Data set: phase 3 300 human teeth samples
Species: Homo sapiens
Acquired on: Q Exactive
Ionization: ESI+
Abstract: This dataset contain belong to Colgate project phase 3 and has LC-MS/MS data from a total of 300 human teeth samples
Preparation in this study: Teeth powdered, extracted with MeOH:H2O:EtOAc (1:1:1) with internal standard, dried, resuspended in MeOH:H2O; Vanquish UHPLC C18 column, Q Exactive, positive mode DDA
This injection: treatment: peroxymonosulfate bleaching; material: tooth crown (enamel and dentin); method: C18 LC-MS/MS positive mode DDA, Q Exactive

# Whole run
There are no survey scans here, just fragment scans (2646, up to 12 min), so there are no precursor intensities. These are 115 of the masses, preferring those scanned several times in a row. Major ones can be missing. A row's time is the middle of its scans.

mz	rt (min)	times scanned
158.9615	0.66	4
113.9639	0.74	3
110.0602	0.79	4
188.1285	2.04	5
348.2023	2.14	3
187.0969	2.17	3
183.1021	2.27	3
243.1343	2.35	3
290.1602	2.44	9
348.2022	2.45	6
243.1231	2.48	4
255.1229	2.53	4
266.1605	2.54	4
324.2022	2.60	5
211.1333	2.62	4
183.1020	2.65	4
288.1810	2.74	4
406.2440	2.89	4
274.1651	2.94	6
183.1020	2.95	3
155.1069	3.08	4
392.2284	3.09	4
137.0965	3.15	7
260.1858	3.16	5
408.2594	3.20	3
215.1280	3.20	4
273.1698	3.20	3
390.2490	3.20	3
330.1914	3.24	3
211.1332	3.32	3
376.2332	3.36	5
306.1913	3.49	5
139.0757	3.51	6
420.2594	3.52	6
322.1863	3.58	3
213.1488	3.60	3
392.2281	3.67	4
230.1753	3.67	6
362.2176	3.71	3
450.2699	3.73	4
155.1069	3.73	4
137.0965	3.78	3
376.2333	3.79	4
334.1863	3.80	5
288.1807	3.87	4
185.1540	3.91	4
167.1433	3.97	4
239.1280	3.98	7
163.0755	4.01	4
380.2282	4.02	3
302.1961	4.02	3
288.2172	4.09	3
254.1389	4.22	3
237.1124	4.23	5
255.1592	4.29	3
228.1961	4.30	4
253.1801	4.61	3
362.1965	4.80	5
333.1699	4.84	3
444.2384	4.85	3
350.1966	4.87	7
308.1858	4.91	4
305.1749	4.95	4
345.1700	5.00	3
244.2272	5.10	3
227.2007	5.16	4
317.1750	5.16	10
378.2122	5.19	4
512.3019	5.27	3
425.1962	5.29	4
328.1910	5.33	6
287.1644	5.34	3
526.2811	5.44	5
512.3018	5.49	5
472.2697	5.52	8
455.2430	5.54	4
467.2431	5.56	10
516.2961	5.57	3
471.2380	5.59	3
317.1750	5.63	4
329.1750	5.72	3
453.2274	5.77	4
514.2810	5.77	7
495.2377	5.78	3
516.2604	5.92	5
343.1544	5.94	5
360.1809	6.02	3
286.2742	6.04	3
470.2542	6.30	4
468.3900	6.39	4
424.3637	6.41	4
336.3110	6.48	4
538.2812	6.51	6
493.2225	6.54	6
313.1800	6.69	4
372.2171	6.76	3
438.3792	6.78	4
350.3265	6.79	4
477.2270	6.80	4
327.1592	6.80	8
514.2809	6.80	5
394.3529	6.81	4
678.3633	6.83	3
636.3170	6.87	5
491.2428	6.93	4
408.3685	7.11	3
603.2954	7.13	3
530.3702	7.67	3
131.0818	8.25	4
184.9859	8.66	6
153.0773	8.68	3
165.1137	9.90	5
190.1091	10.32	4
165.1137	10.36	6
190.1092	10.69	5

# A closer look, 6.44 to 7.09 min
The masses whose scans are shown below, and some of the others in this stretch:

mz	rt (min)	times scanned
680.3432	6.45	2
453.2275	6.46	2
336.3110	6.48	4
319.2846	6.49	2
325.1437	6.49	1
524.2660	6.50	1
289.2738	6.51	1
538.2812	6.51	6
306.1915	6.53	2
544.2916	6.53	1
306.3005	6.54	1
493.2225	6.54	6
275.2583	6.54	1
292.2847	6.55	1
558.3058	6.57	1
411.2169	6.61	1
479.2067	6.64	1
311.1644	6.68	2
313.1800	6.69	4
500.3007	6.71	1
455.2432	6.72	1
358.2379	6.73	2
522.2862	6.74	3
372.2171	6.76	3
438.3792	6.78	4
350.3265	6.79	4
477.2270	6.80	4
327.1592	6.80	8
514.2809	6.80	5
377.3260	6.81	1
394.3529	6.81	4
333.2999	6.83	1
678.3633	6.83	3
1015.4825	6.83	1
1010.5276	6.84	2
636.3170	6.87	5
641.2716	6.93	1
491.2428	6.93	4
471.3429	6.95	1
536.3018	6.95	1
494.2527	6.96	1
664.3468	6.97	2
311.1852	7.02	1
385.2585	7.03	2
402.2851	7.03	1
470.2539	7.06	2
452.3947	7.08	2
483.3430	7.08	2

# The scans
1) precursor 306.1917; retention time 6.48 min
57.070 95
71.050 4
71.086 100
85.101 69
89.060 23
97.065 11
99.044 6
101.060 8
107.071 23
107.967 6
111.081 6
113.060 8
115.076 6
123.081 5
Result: Ion formula C14H28NO6+; adduct and structure open. (p = 0.99).
Peak assignments: 57.070 C4H9+ | 71.050 C4H7O+ | 71.086 C5H11+ | 85.101 C6H13+ | 89.060 C4H9O2+ | 97.065 C6H9O+ | 99.044 C5H7O2+ | 101.060 C5H9O2+ | 107.071 C4H11O3+ | 111.081 C7H11O+ | 113.060 C6H9O2+ | 115.076 C6H11O2+

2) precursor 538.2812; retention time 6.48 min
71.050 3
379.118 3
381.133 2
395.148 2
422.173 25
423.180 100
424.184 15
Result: Tentative formulas, best first: C31H40NO7+, score 0.66. The first would be C31H39NO7 as [M+H]+.

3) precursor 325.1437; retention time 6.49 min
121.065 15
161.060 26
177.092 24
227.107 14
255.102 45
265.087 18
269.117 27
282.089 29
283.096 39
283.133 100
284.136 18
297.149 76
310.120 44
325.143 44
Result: Ion formula C20H21O4+; adduct and structure open. (p = 1.00).
Peak assignments: 121.065 C8H9O+ | 161.060 C10H9O2+ | 177.092 C11H13O2+ | 227.107 C15H15O2+ (loss of C5H6O2) | 255.102 C16H15O3+ (loss of C4H6O) | 265.087 C17H13O3+ (loss of C3H8O) | 269.117 C17H17O3+ (loss of C3H4O) | 282.089 C17H14O4+• | 283.096 C17H15O4+ (loss of C3H6) | 283.133 C18H19O3+ (loss of C2H2O) | 297.149 C19H21O3+ (loss of CO) | 310.120 C19H18O4+• | 325.143 C20H21O4+ precursor

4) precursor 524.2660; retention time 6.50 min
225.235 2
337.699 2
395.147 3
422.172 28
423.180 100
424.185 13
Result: Tentative formulas, best first: C30H38NO7+, score 0.14.

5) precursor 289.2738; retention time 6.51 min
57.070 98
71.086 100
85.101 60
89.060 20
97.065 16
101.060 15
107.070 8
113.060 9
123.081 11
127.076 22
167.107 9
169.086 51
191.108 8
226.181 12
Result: Tentative composition C17H37O3+. This ion alone may not settle the call. (p = 0.90).
Peak assignments: 57.070 C4H9+ | 71.086 C5H11+ | 85.101 C6H13+ | 97.065 C6H9O+ | 101.060 C5H9O2+ | 107.070 C4H11O3+

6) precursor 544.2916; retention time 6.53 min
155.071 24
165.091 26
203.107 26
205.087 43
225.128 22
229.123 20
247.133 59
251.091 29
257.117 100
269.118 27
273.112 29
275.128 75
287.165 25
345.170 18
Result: Ion C30H42NO8+, likely [M+NH4]+ of C30H38O8; structure open. (p = 0.82).
Peak assignments: 155.071 C8H11O3+ | 165.091 C10H13O2+ | 203.107 C13H15O2+ | 205.087 C12H13O3+ | 225.128 C16H17O+ | 229.123 C15H17O2+ | 247.133 C15H19O3+ | 257.117 C16H17O3+ | 269.118 C17H17O3+ | 273.112 C16H17O4+ | 275.128 C16H19O4+ | 287.165 C18H23O3+ | 345.170 C20H25O5+

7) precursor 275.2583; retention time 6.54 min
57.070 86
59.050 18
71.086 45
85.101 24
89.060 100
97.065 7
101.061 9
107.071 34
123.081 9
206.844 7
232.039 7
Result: [M+H]+ of C16H34O3; a weak lead is 2-(2-dodecoxyethoxy)ethanol, CCCCCCCCCCCCOCCOCCO or something close to it. (p = 0.67).
Peak assignments: 57.070 C4H9+ | 59.050 C3H7O+ | 71.086 C5H11+ | 85.101 C6H13+ | 97.065 C6H9O+ | 101.061 C5H9O2+ | 107.071 C4H11O3+

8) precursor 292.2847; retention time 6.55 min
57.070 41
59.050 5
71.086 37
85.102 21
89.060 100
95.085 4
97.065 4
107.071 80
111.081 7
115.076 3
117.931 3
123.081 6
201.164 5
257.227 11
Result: Elutes with scan 7, and the two masses fit one molecule, C16H34O3, as [M+H]+ there and [M+NH4]+ here. [M+NH4]+ of C16H34O3; a weak lead is 2-(2-dodecoxyethoxy)ethanol, CCCCCCCCCCCCOCCOCCO or something close to it. (p = 0.56). Likely class: Organooxygen compounds.
Peak assignments: 57.070 C4H9+ | 59.050 C3H7O+ | 71.086 C5H11+ | 85.102 C6H13+ | 95.085 C7H11+ | 107.071 C4H11O3+ | 111.081 C7H11O+

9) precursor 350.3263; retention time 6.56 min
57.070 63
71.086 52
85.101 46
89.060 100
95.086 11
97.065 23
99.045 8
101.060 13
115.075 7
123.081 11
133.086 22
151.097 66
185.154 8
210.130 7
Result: [M+NH4]+ of C19H40O4; a weak lead is 2-[2-(2-tridecoxyethoxy)ethoxy]ethanol, CCCCCCCCCCCCCOCCOCCOCCO or something close to it. (p = 0.56).
Peak assignments: 57.070 C4H9+ | 71.086 C5H11+ | 85.101 C6H13+ | 95.086 C7H11+ | 97.065 C6H9O+ | 99.045 C5H7O2+ | 101.060 C5H9O2+ | 115.075 C6H11O2+ | 151.097 C6H15O4+ | 185.154 C11H21O2+

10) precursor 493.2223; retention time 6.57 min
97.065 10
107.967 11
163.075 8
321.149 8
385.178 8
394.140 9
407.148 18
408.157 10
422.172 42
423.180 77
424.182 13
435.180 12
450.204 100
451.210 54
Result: Small ions: 97.065 C6H9O+.

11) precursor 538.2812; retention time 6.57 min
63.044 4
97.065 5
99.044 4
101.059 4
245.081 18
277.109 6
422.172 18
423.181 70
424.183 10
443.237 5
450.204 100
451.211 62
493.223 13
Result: Precursor loses C2H7N to 493.223. Tentative formulas, best first: C31H40NO7+, score 0.75. The first would be C31H39NO7 as [M+H]+. If C31H40NO7+: peaks explained: 493.223 C29H33O7+, 451.211 C27H31O6+, 423.181 C25H27O6+, 277.109 C15H17O5+, 245.081 C14H13O4+, 101.059 C5H9O2+, 99.044 C5H7O2+, 97.065 C6H9O+.

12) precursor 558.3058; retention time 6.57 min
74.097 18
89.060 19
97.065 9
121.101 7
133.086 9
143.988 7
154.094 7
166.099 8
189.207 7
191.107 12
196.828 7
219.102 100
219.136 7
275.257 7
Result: Small ions: 133.086 C6H13O3+, 121.101 C9H13+, 97.065 C6H9O+, 89.060 C4H9O2+, 74.097 C4H12N+. Often a marker: 89.060 (polyethylene glycol unit); isomers are possible.

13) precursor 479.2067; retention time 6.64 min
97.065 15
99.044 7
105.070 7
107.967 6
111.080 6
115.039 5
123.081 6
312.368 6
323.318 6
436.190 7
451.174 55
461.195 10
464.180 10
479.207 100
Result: Small ions: 115.039 C5H7O3+, 105.070 C8H9+, 99.044 C5H7O2+, 97.065 C6H9O+.

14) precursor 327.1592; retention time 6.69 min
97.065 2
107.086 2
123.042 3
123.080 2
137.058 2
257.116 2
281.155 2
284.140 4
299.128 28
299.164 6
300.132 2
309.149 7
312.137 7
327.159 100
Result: Ion C20H23O4+, likely [M+H]+ of C20H22O4; structure open. (p = 0.89).
Chance of each structure for C20H22O4 [M+H]+: Uncinatone, CC1=C(C)C2=CC(=O)c3c(O)c4c(c(O)c3C2(C)CC1)OC(C)C4 10% | something else 90%
Peak assignments: 97.065 C6H9O+ | 107.086 C8H11+ | 281.155 C19H21O2+ (loss of CH2O2) | 299.128 C18H19O4+ (loss of C2H4) | 299.164 C19H23O3+ (loss of CO) | 309.149 C20H21O3+ (loss of H2O) | 312.137 C19H20O4+• | 327.159 C20H23O4+ precursor

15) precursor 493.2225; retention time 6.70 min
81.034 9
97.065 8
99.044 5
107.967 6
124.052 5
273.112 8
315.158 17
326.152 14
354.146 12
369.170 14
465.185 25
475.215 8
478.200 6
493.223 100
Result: Tentative composition C29H33O7+.

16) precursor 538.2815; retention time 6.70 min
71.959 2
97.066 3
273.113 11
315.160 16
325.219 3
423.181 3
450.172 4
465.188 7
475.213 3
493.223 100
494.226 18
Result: Tentative formulas, best first: C31H40NO7+, score 0.28.

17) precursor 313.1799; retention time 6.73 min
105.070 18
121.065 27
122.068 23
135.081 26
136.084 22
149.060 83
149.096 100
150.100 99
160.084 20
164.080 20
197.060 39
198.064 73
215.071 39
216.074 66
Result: Tentative composition C20H25O3+. Much of the strong signal is not assigned to this ion.

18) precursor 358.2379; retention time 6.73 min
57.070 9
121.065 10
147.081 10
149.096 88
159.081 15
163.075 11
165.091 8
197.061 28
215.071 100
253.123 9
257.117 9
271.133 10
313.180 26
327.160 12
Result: Tentative composition C22H32NO3+. (p = 0.68).
Peak assignments: 57.070 C4H9+ | 121.065 C8H9O+ | 147.081 C10H11O+ | 149.096 C10H13O+ | 159.081 C11H11O+ | 163.075 C10H11O2+ | 165.091 C10H13O2+ | 215.071 C13H11O3+ | 257.117 C16H17O3+ | 271.133 C17H19O3+ (loss of C5H13N) | 313.180 C20H25O3+ (loss of C2H7N)

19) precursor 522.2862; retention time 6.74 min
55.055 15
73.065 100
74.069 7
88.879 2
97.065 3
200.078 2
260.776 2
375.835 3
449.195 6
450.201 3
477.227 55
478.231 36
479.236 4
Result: Small ions: 73.065 C4H9O+, 55.055 C4H7+.

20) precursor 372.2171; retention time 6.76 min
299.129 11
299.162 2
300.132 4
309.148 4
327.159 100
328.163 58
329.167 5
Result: Tentative composition C22H30NO4+. (p = 0.69).
Peak assignments: 299.129 C18H19O4+ (loss of C4H11N) | 327.159 C20H23O4+ (loss of C2H7N)

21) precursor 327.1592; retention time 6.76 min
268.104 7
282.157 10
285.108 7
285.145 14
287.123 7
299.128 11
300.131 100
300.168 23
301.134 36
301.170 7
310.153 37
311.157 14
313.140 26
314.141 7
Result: Reads as metal adduct ion. (p = 0.55)

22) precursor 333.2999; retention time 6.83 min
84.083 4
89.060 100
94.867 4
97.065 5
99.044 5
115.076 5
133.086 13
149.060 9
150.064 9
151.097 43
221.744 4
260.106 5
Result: This mass peaks at the same time as that of scan 9, and together they fit one molecule, C19H40O4, as [M+NH4]+ there and [M+H]+ here. [M+H]+ of C19H40O4; a weak lead is 2-[2-(2-tridecoxyethoxy)ethoxy]ethanol, CCCCCCCCCCCCCOCCOCCOCCO or something close to it. (p = 0.66). Likely class: Organooxygen compounds.
Peak assignments: 97.065 C6H9O+ | 99.044 C5H7O2+ | 115.076 C6H11O2+ | 151.097 C6H15O4+

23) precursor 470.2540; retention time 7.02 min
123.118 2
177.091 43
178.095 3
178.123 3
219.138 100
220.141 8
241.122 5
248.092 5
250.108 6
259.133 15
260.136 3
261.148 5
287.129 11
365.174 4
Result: Ion C27H36NO6+, likely [M+NH4]+ of C27H32O6; structure open. (p = 0.90).
Peak assignments: 177.091 C11H13O2+ | 219.138 C14H19O2+ | 241.122 C16H17O2+ | 248.092 C13H14NO4+ | 250.108 C13H16NO4+ | 259.133 C16H19O3+ | 261.148 C16H21O3+ | 287.129 C17H19O4+

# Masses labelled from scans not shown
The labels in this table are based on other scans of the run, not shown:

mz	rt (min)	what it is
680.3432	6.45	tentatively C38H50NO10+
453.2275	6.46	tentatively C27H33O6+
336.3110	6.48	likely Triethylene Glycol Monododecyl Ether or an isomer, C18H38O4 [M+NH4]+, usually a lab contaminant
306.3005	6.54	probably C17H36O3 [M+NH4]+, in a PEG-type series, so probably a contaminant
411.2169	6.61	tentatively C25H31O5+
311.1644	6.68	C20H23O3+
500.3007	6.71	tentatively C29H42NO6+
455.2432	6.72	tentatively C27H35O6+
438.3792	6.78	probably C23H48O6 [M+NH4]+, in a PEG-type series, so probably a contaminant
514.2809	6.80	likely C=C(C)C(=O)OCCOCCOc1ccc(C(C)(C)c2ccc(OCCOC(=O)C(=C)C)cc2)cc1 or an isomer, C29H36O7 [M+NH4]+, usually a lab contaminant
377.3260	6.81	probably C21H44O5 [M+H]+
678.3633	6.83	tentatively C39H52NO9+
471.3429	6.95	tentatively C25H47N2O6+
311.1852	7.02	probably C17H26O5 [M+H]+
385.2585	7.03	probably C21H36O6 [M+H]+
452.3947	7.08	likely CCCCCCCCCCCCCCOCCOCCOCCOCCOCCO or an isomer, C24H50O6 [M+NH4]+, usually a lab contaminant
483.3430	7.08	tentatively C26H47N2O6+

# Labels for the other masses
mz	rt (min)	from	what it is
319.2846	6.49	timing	probably [M+H]+ of the molecule that gives 336.3110 (likely Triethylene Glycol Monododecyl Ether or an isomer), usually a lab contaminant
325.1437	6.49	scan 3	C20H21O4+
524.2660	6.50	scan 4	unassigned
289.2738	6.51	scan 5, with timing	probably [M+H]+ of the molecule that gives 306.3005 (C17H36O3), in a PEG-type series, so probably a contaminant
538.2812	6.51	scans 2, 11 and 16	unassigned
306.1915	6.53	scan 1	C14H28NO6+
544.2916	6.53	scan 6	probably C30H38O8 [M+NH4]+
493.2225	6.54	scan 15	tentatively C29H33O7+
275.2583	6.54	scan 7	tentatively 2-(2-dodecoxyethoxy)ethanol or an isomer, C16H34O3 [M+H]+, usually a lab contaminant
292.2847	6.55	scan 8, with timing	probably [M+NH4]+ of the molecule that gives 275.2583 (tentatively 2-(2-dodecoxyethoxy)ethanol or an isomer), usually a lab contaminant
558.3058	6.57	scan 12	unassigned
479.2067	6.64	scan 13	unassigned
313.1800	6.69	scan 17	tentatively C20H25O3+ (the spectrum may be mixed)
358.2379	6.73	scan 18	tentatively C22H32NO3+
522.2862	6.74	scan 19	unassigned
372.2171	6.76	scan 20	tentatively C22H30NO4+
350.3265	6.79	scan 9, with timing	probably [M+NH4]+ of the molecule that gives 333.2999 (tentatively 2-[2-(2-tridecoxyethoxy)ethoxy]ethanol or an isomer), usually a lab contaminant
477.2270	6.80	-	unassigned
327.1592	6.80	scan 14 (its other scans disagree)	probably C20H22O4 [M+H]+
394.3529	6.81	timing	probably [M+NH4]+ of the molecule that gives 377.3260 (C21H44O5)
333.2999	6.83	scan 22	tentatively 2-[2-(2-tridecoxyethoxy)ethoxy]ethanol or an isomer, C19H40O4 [M+H]+, usually a lab contaminant
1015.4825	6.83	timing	probably [2M+Na]+ of the molecule that gives 514.2809 (C29H36O7), usually a lab contaminant
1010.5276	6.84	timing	probably [2M+NH4]+ of the molecule that gives 514.2809 (C29H36O7), usually a lab contaminant
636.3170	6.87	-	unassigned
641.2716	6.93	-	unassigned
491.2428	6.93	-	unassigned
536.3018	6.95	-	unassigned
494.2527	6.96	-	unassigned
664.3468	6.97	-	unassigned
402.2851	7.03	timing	probably [M+NH4]+ of the molecule that gives 385.2585 (C21H36O6)
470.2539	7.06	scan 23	probably C27H32O6 [M+NH4]+

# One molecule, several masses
- At 6.48 min, 2 masses probably come from one molecule, likely Triethylene Glycol Monododecyl Ether or an isomer (C18H38O4), usually a lab contaminant: 336.3110 [M+NH4]+ and 319.2846 [M+H]+.
- At 6.54 min, 2 masses probably come from one molecule, C17H36O3, in a PEG-type series, so probably a contaminant: 306.3005 [M+NH4]+ and 289.2738 [M+H]+.
- At 6.54 min, 2 masses probably come from one molecule, tentatively 2-(2-dodecoxyethoxy)ethanol or an isomer (C16H34O3), usually a lab contaminant: 275.2583 [M+H]+ and 292.2847 [M+NH4]+.
- At 6.80 min, 3 masses probably come from one molecule, likely C=C(C)C(=O)OCCOCCOc1ccc(C(C)(C)c2ccc(OCCOC(=O)C(=C)C)cc2)cc1 or an isomer (C29H36O7), usually a lab contaminant: 514.2809 [M+NH4]+, 1015.4825 [2M+Na]+ and 1010.5276 [2M+NH4]+.
- At 6.81 min, 2 masses probably come from one molecule, C21H44O5: 377.3260 [M+H]+ and 394.3529 [M+NH4]+.
- At 6.83 min, 2 masses probably come from one molecule, tentatively 2-[2-(2-tridecoxyethoxy)ethoxy]ethanol or an isomer (C19H40O4), usually a lab contaminant: 333.2999 [M+H]+ and 350.3265 [M+NH4]+.
- At 7.03 min, 2 masses probably come from one molecule, C21H36O6: 385.2585 [M+H]+ and 402.2851 [M+NH4]+.